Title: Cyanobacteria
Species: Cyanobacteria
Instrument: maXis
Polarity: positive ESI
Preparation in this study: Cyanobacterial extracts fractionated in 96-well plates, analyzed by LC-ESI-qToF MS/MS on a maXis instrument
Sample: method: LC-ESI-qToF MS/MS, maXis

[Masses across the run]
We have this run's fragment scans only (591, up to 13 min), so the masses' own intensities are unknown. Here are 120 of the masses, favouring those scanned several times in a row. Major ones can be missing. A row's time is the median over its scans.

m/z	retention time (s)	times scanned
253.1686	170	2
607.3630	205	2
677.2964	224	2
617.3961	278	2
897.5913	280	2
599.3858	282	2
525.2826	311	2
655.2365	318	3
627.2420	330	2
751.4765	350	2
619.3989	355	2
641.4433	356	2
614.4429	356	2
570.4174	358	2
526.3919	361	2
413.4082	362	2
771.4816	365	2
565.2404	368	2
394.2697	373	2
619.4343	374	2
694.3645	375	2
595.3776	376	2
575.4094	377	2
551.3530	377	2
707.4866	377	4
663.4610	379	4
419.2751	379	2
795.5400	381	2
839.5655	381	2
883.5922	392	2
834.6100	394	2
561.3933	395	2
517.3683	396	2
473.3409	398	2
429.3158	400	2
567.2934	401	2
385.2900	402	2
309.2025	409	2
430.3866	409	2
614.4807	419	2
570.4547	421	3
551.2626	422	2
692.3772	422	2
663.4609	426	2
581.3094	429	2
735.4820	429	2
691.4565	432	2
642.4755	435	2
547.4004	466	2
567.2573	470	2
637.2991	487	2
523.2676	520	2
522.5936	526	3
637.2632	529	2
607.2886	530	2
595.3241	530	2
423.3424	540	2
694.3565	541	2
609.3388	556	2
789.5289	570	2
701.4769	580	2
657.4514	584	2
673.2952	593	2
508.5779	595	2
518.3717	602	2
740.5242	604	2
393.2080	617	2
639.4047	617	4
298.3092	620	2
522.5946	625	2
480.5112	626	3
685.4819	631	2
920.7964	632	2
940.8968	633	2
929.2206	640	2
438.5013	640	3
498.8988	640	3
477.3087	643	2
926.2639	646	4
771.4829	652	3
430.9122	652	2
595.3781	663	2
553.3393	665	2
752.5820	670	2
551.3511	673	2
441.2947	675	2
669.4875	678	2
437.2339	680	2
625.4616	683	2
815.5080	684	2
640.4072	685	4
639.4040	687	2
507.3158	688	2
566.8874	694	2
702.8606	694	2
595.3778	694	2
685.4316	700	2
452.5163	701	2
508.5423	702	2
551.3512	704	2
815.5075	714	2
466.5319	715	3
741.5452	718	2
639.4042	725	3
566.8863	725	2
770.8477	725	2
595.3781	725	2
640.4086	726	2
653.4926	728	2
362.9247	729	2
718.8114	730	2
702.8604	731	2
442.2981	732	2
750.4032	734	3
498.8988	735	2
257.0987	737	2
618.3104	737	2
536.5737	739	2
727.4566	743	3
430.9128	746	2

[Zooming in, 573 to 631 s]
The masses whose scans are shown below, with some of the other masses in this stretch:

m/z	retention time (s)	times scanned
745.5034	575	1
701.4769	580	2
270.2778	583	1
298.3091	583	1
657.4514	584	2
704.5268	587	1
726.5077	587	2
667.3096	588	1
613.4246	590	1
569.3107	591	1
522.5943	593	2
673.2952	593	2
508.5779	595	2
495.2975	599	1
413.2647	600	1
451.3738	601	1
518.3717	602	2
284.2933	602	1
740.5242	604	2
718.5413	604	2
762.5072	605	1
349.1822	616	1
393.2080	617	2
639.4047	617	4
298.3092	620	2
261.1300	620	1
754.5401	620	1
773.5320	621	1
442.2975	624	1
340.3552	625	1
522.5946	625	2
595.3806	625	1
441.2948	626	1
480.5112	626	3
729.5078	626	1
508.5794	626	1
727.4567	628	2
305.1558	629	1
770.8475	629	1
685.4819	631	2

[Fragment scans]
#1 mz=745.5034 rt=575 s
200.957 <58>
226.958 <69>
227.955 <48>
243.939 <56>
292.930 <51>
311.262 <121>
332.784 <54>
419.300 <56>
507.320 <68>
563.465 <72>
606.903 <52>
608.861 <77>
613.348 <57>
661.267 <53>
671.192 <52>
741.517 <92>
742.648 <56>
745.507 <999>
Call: Ion formula probably C40H74O10P+.

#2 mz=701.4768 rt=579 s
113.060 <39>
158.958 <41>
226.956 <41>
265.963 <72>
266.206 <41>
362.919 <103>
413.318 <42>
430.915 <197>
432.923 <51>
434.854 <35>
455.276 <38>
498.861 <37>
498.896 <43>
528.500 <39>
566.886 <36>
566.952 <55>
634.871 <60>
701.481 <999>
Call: Ion formula probably C36H70NaO11+. Another ion of the same compound would help confirm this.

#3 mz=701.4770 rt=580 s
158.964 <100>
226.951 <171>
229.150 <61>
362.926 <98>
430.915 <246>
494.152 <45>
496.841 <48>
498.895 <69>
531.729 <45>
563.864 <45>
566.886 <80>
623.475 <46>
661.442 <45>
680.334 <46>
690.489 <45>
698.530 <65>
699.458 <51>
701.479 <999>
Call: Ion formula probably C36H70NaO11+. Another ion of the same compound would help confirm this.

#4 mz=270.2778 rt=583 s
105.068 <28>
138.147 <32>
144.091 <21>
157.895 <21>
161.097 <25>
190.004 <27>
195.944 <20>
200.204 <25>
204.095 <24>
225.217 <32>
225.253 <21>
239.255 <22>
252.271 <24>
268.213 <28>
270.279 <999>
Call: Ion formula probably C17H36NO+. This scan alone may not settle the call.

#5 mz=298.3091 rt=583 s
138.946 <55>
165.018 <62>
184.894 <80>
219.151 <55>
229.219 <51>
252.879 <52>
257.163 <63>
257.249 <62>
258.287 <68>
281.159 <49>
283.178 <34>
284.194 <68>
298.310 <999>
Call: Ion formula probably C19H40NO+. This scan alone may not settle the call.

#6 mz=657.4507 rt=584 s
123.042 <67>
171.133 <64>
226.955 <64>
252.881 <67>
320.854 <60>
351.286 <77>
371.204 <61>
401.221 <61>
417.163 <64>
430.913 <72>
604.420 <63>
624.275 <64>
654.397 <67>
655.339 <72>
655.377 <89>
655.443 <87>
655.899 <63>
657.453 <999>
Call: Ion formula probably C34H66NaO10+. Another ion of the same compound would help confirm this.

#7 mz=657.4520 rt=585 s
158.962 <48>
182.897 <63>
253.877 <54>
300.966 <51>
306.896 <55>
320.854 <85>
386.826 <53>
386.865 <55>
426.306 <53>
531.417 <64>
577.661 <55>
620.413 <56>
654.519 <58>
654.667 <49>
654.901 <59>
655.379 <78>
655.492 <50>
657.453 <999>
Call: Ion formula probably C34H66NaO10+. Another ion of the same compound would help confirm this.

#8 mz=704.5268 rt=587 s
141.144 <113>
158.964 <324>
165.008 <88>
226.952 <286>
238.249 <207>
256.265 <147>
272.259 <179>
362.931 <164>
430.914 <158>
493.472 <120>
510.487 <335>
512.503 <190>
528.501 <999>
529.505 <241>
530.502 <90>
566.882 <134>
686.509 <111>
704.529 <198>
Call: Likely Alpha-Galactouronosylceramide II, CCCCCCCCCCCCCCCC(O)C(COC1OC(C(=O)O)C(O)C(O)C1O)NC(=O)C(O)CCCCCCCCCCCC or a close isomer (C38H73NO10, [M+H]+). (p = 0.71).
Fragment ions:
- 256.265 = C16H34NO+
- 272.259 = C16H34NO2+
- 493.472 = C36H61+
- 510.487 = C32H64NO3+
- 512.503 = C32H66NO3+
- 528.501 = C32H66NO4+
- 704.529 = C38H74NO10+ precursor

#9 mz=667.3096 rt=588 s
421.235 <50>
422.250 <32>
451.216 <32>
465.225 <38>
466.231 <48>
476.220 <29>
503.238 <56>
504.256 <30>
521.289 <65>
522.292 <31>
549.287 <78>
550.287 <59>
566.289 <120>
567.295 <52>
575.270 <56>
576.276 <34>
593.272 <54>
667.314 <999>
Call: C38H43N4O7+; most likely C38H42N4O7 as [M+H]+. No structure assigned. (p = 0.88). Class: Tetrapyrroles and derivatives.
Fragment ions:
- 466.231 = C26H32N3O5+
- 504.256 = C34H34NO3+
- 593.272 = C35H37N4O5+ (loss of C3H6O2)
- 667.314 = C38H43N4O7+ precursor
Ranked candidates for C38H42N4O7 [M+H]+:
- C=Cc1c(C)c2cc3nc(c4c5nc(cc6[nH]c(cc1[nH]2)c(C)c6CC)C(C)=C5C(=O)OC4(O)C(=O)OCC)C(CCC(=O)OCC)C3C: 44%
- COC(=O)CCC1=C(C)C2=NC1=CC1=NC(=Cc3[nH]c(c(=C(C)O)c3C)=CC3=NC(=C2)C(CCC(=O)OC)=C3C)C(C)=C1CCC(=O)OC: 6%
- CCOC(=O)CC(O)=c1c(C)c2[nH]c1=CC1=NC(=CC3=NC(=CC4=NC(=C2)C(C)=C4CCC(=O)OC)C(CCC(=O)OC)=C3C)C(C)=C1C: 4%
- something else: 46%

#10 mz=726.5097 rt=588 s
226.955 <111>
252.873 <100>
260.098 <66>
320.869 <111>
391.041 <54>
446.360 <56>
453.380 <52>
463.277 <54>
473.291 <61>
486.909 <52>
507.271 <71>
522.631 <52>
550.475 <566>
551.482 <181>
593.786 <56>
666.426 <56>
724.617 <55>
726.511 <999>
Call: Elutes with scan 8, and together they fit one molecule, C38H73NO10, as [M+H]+ there and [M+Na]+ here. So this ion is probably C38H73NNaO10+.
Fragment ions:
- 260.098 = C7H18NO9+
- 446.360 = C26H49NNaO3+
- 550.475 = C32H65NNaO4+
- 726.511 = C38H73NNaO10+ precursor
Ranked candidates for C38H73NO10 [M+Na]+:
- Alpha-Galactouronosylceramide II, CCCCCCCCCCCCCCCC(O)C(COC1OC(C(=O)O)C(O)C(O)C1O)NC(=O)C(O)CCCCCCCCCCCC: 38%
- something else: 62%

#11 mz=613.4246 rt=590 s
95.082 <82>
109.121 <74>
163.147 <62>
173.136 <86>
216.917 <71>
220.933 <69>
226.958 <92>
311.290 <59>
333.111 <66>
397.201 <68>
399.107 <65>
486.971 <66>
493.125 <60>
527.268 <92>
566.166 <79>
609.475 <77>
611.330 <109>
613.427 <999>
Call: Ion formula probably C32H62NaO9+. Another ion of the same compound would help confirm this.

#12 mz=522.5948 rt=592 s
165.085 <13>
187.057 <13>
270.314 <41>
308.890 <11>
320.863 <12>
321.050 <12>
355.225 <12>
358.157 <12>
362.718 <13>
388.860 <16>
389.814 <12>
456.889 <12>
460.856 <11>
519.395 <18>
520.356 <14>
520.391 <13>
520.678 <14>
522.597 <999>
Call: Ion formula probably C36H76N+. This scan alone may not settle the call.

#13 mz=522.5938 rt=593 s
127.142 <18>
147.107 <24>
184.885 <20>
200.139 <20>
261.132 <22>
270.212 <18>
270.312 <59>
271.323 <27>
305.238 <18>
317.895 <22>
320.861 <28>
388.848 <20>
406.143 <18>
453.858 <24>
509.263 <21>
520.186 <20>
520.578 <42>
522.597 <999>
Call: Ion formula probably C36H76N+. This scan alone may not settle the call.

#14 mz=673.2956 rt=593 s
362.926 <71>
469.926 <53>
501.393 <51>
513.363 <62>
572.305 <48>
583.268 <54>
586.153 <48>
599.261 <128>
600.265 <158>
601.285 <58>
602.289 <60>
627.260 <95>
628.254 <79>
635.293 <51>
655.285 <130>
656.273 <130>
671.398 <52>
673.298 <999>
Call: C38H42N4NaO6+; most likely C38H42N4O6 as [M+Na]+. No structure assigned. This scan alone may not settle the call. (p = 0.70).
Fragment ions:
- 600.265 = C37H39NNaO5+ (loss of CH3N3O)
- 602.289 = C37H41NNaO5+ (loss of CHN3O)
- 627.260 = C36H36N4NaO5+ (loss of C2H6O)
- 635.293 = C37H39N4O6+ (loss of CH3Na)
- 655.285 = C38H40N4NaO5+ (loss of H2O)
- 656.273 = C38H39N3NaO6+ (loss of NH3)
- 673.298 = C38H42N4NaO6+ precursor

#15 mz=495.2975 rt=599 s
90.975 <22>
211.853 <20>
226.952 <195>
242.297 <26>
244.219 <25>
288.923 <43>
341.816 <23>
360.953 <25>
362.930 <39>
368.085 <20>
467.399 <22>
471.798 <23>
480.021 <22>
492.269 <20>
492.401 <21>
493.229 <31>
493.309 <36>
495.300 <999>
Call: Ion formula probably C29H45NaO3P+. Another ion of the same compound would help confirm this.

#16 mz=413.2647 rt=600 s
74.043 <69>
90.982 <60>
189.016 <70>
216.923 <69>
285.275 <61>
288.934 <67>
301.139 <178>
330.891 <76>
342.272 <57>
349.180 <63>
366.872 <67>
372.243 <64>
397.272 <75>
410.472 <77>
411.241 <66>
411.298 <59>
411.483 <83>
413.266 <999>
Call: Ion formula probably C24H38NaO4+. This scan alone may not settle the call.

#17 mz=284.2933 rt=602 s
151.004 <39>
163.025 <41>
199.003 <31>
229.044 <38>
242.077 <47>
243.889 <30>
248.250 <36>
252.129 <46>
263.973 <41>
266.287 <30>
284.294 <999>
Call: Ion formula probably C18H38NO+.

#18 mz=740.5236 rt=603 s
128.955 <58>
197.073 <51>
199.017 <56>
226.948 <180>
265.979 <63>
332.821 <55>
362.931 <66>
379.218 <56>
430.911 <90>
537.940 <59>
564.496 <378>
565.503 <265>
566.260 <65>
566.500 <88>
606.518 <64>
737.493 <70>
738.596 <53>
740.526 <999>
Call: Ion formula probably C39H75NNaO10+. Another ion of the same compound would help confirm this.

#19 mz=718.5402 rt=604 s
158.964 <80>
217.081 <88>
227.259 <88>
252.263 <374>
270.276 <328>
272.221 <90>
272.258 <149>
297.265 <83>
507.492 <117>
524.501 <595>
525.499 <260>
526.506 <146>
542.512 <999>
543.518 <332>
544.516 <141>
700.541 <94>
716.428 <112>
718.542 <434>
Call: Ion formula probably C39H76NO10+. This scan alone may not settle the call. (p = 0.69).
Fragment ions:
- 270.276 = C17H36NO+
- 272.221 = C15H30NO3+
- 272.258 = C16H34NO2+
- 507.492 = C37H63+
- 524.501 = C33H66NO3+
- 525.499 = C37H65O+
- 542.512 = C33H68NO4+
- 700.541 = C39H74NO9+ (loss of H2O)
- 718.542 = C39H76NO10+ precursor
Ranked candidates for C39H75NO10 [M+H]+:
- CCCCCCCCCCCCCCCC(O)C(COC1OC(C(=O)O)C(O)C(O)C1O)NC(=O)C(O)CCCCCCCCCCCCC: 22%
- CCCCCCCCCCCCCCCC(O)C(=O)NC(COC1OC(C(=O)O)C(O)C(O)C1O)C(O)CCCCCCCCCCCCC (in silico): 3%
- something else: 75%

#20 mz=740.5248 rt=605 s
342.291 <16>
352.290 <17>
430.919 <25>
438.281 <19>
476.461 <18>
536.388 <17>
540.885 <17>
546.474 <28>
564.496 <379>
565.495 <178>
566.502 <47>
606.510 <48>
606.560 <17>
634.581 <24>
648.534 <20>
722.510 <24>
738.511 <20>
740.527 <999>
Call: Ion formula probably C39H75NNaO10+. Another ion of the same compound would help confirm this. (p = 0.53).
Fragment ions:
- 438.281 = C22H41NNaO6+
- 536.388 = C29H55NNaO6+
- 546.474 = C31H64NO6+
- 564.496 = C33H67NNaO4+
- 648.534 = C36H74NO8+ (loss of C3HNaO2)
- 722.510 = C39H73NNaO9+ (loss of H2O)
- 740.527 = C39H75NNaO10+ precursor

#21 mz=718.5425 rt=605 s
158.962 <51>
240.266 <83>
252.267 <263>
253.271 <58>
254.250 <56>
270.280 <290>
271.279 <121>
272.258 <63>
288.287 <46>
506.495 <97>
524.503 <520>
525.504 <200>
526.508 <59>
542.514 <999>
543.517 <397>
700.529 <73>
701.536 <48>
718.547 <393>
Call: Ion formula probably C39H76NO10+. This scan alone may not settle the call. (p = 0.72).
Fragment ions:
- 240.266 = C16H34N+
- 252.267 = C17H34N+
- 254.250 = C16H32NO+
- 270.280 = C17H36NO+
- 272.258 = C16H34NO2+
- 288.287 = C17H38NO2+
- 506.495 = C33H64NO2+
- 524.503 = C33H66NO3+
- 542.514 = C33H68NO4+
- 700.529 = C39H74NO9+ (loss of H2O)
- 718.547 = C39H76NO10+ precursor
Ranked candidates for C39H75NO10 [M+H]+:
- CCCCCCCCCCCCCCCC(O)C(COC1OC(C(=O)O)C(O)C(O)C1O)NC(=O)C(O)CCCCCCCCCCCCC: 22%
- CCCCCCCCCCCCCCCC(O)C(=O)NC(COC1OC(C(=O)O)C(O)C(O)C1O)C(O)CCCCCCCCCCCCC (in silico): 3%
- something else: 75%

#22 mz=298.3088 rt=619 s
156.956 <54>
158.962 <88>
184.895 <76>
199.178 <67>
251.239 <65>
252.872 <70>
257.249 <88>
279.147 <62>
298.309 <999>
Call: Ion formula probably C19H40NO+. This scan alone may not settle the call.

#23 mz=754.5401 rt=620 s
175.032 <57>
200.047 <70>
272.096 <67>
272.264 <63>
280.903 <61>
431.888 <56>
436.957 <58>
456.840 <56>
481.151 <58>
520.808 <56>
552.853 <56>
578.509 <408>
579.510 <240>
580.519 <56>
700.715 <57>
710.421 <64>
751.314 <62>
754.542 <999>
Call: Ion formula probably C40H78NNaO8P+. Another ion of the same compound would help confirm this.

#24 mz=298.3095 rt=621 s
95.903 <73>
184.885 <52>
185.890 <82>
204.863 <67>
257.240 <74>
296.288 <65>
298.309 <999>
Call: Ion formula probably C19H40NO+.

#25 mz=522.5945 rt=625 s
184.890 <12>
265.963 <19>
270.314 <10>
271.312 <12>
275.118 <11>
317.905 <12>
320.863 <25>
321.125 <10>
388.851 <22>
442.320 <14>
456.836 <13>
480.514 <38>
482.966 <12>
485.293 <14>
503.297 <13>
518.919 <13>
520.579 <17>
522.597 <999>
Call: Ion formula probably C36H76N+. This scan alone may not settle the call.

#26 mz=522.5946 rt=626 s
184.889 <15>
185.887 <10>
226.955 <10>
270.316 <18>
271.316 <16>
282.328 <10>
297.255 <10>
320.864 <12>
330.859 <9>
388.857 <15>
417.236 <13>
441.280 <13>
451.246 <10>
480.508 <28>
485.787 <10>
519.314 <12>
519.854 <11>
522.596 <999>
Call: Ion formula probably C36H76N+. This scan alone may not settle the call.

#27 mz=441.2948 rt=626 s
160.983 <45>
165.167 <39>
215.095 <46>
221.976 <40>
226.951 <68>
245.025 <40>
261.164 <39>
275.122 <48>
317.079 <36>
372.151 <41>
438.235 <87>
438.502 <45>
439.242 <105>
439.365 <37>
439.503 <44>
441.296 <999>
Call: Ion formula probably C26H42NaO4+. This scan alone may not settle the call.

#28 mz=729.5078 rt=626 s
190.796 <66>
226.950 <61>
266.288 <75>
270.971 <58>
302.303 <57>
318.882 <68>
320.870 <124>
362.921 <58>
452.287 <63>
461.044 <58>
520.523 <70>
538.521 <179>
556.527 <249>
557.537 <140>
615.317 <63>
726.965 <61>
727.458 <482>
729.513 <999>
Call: Ion formula probably C38H74NaO11+. Another ion of the same compound would help confirm this.

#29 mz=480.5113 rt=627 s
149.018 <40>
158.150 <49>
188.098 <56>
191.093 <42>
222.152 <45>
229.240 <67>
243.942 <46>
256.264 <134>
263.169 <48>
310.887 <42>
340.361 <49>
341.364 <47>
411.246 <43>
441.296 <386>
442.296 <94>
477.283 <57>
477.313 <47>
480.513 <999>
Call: Ion formula probably C32H66NO+. The call may need more than this one scan.

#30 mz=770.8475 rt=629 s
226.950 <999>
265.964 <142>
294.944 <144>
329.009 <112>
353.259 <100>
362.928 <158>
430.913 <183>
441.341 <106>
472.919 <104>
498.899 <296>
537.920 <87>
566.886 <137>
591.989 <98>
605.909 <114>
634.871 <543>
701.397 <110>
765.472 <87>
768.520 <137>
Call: Reads as salt cluster ion. This scan alone may not settle the call. (p = 0.84)

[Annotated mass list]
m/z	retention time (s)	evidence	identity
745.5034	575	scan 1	tentatively C40H74O10P+, in a PEG-type series, so probably a contaminant
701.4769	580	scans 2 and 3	tentatively C36H70NaO11+, in a PEG-type series, so probably a contaminant
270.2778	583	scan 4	tentatively C17H36NO+
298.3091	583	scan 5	tentatively C19H40NO+
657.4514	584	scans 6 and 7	tentatively C34H66NaO10+, in a PEG-type series, so probably a contaminant
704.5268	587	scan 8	likely Alpha-Galactouronosylceramide II or an isomer, C38H73NO10 [M+H]+
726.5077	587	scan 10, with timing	probably [M+Na]+ of the molecule that gives 704.5268 (likely Alpha-Galactouronosylceramide II or an isomer)
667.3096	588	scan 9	probably C38H42N4O7 [M+H]+
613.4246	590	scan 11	tentatively C32H62NaO9+, in a PEG-type series, so probably a contaminant
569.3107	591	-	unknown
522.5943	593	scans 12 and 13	tentatively C36H76N+
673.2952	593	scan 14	probably C38H42N4O6 [M+Na]+
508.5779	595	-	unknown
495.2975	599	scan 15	tentatively C29H45NaO3P+
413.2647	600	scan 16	tentatively C24H38NaO4+
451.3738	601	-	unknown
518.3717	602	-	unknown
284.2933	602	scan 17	tentatively C18H38NO+
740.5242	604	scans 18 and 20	tentatively C39H75NNaO10+
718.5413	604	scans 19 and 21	tentatively C39H76NO10+
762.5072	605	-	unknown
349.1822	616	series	likely a PEG-type polymer or detergent, one of a series 44.026 Da apart in neutral mass
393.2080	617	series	likely a PEG-type polymer or detergent, one of a series 44.026 Da apart in neutral mass
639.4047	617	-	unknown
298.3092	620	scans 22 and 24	tentatively C19H40NO+
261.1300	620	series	likely a PEG-type polymer or detergent, one of a series 44.026 Da apart in neutral mass
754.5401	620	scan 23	tentatively C40H78NNaO8P+
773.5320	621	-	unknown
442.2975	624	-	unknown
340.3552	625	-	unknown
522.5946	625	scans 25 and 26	tentatively C36H76N+
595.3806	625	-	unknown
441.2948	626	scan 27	tentatively C26H42NaO4+
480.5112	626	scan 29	tentatively C32H66NO+
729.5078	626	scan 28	tentatively C38H74NaO11+
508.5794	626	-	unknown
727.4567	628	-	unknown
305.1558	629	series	likely a PEG-type polymer or detergent, one of a series 44.026 Da apart in neutral mass
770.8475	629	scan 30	probably a salt cluster ion
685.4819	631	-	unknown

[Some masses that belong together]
- At 587 s, 2 masses probably come from one molecule, likely Alpha-Galactouronosylceramide II or an isomer (C38H73NO10): 704.5268 [M+H]+ and 726.5077 [M+Na]+.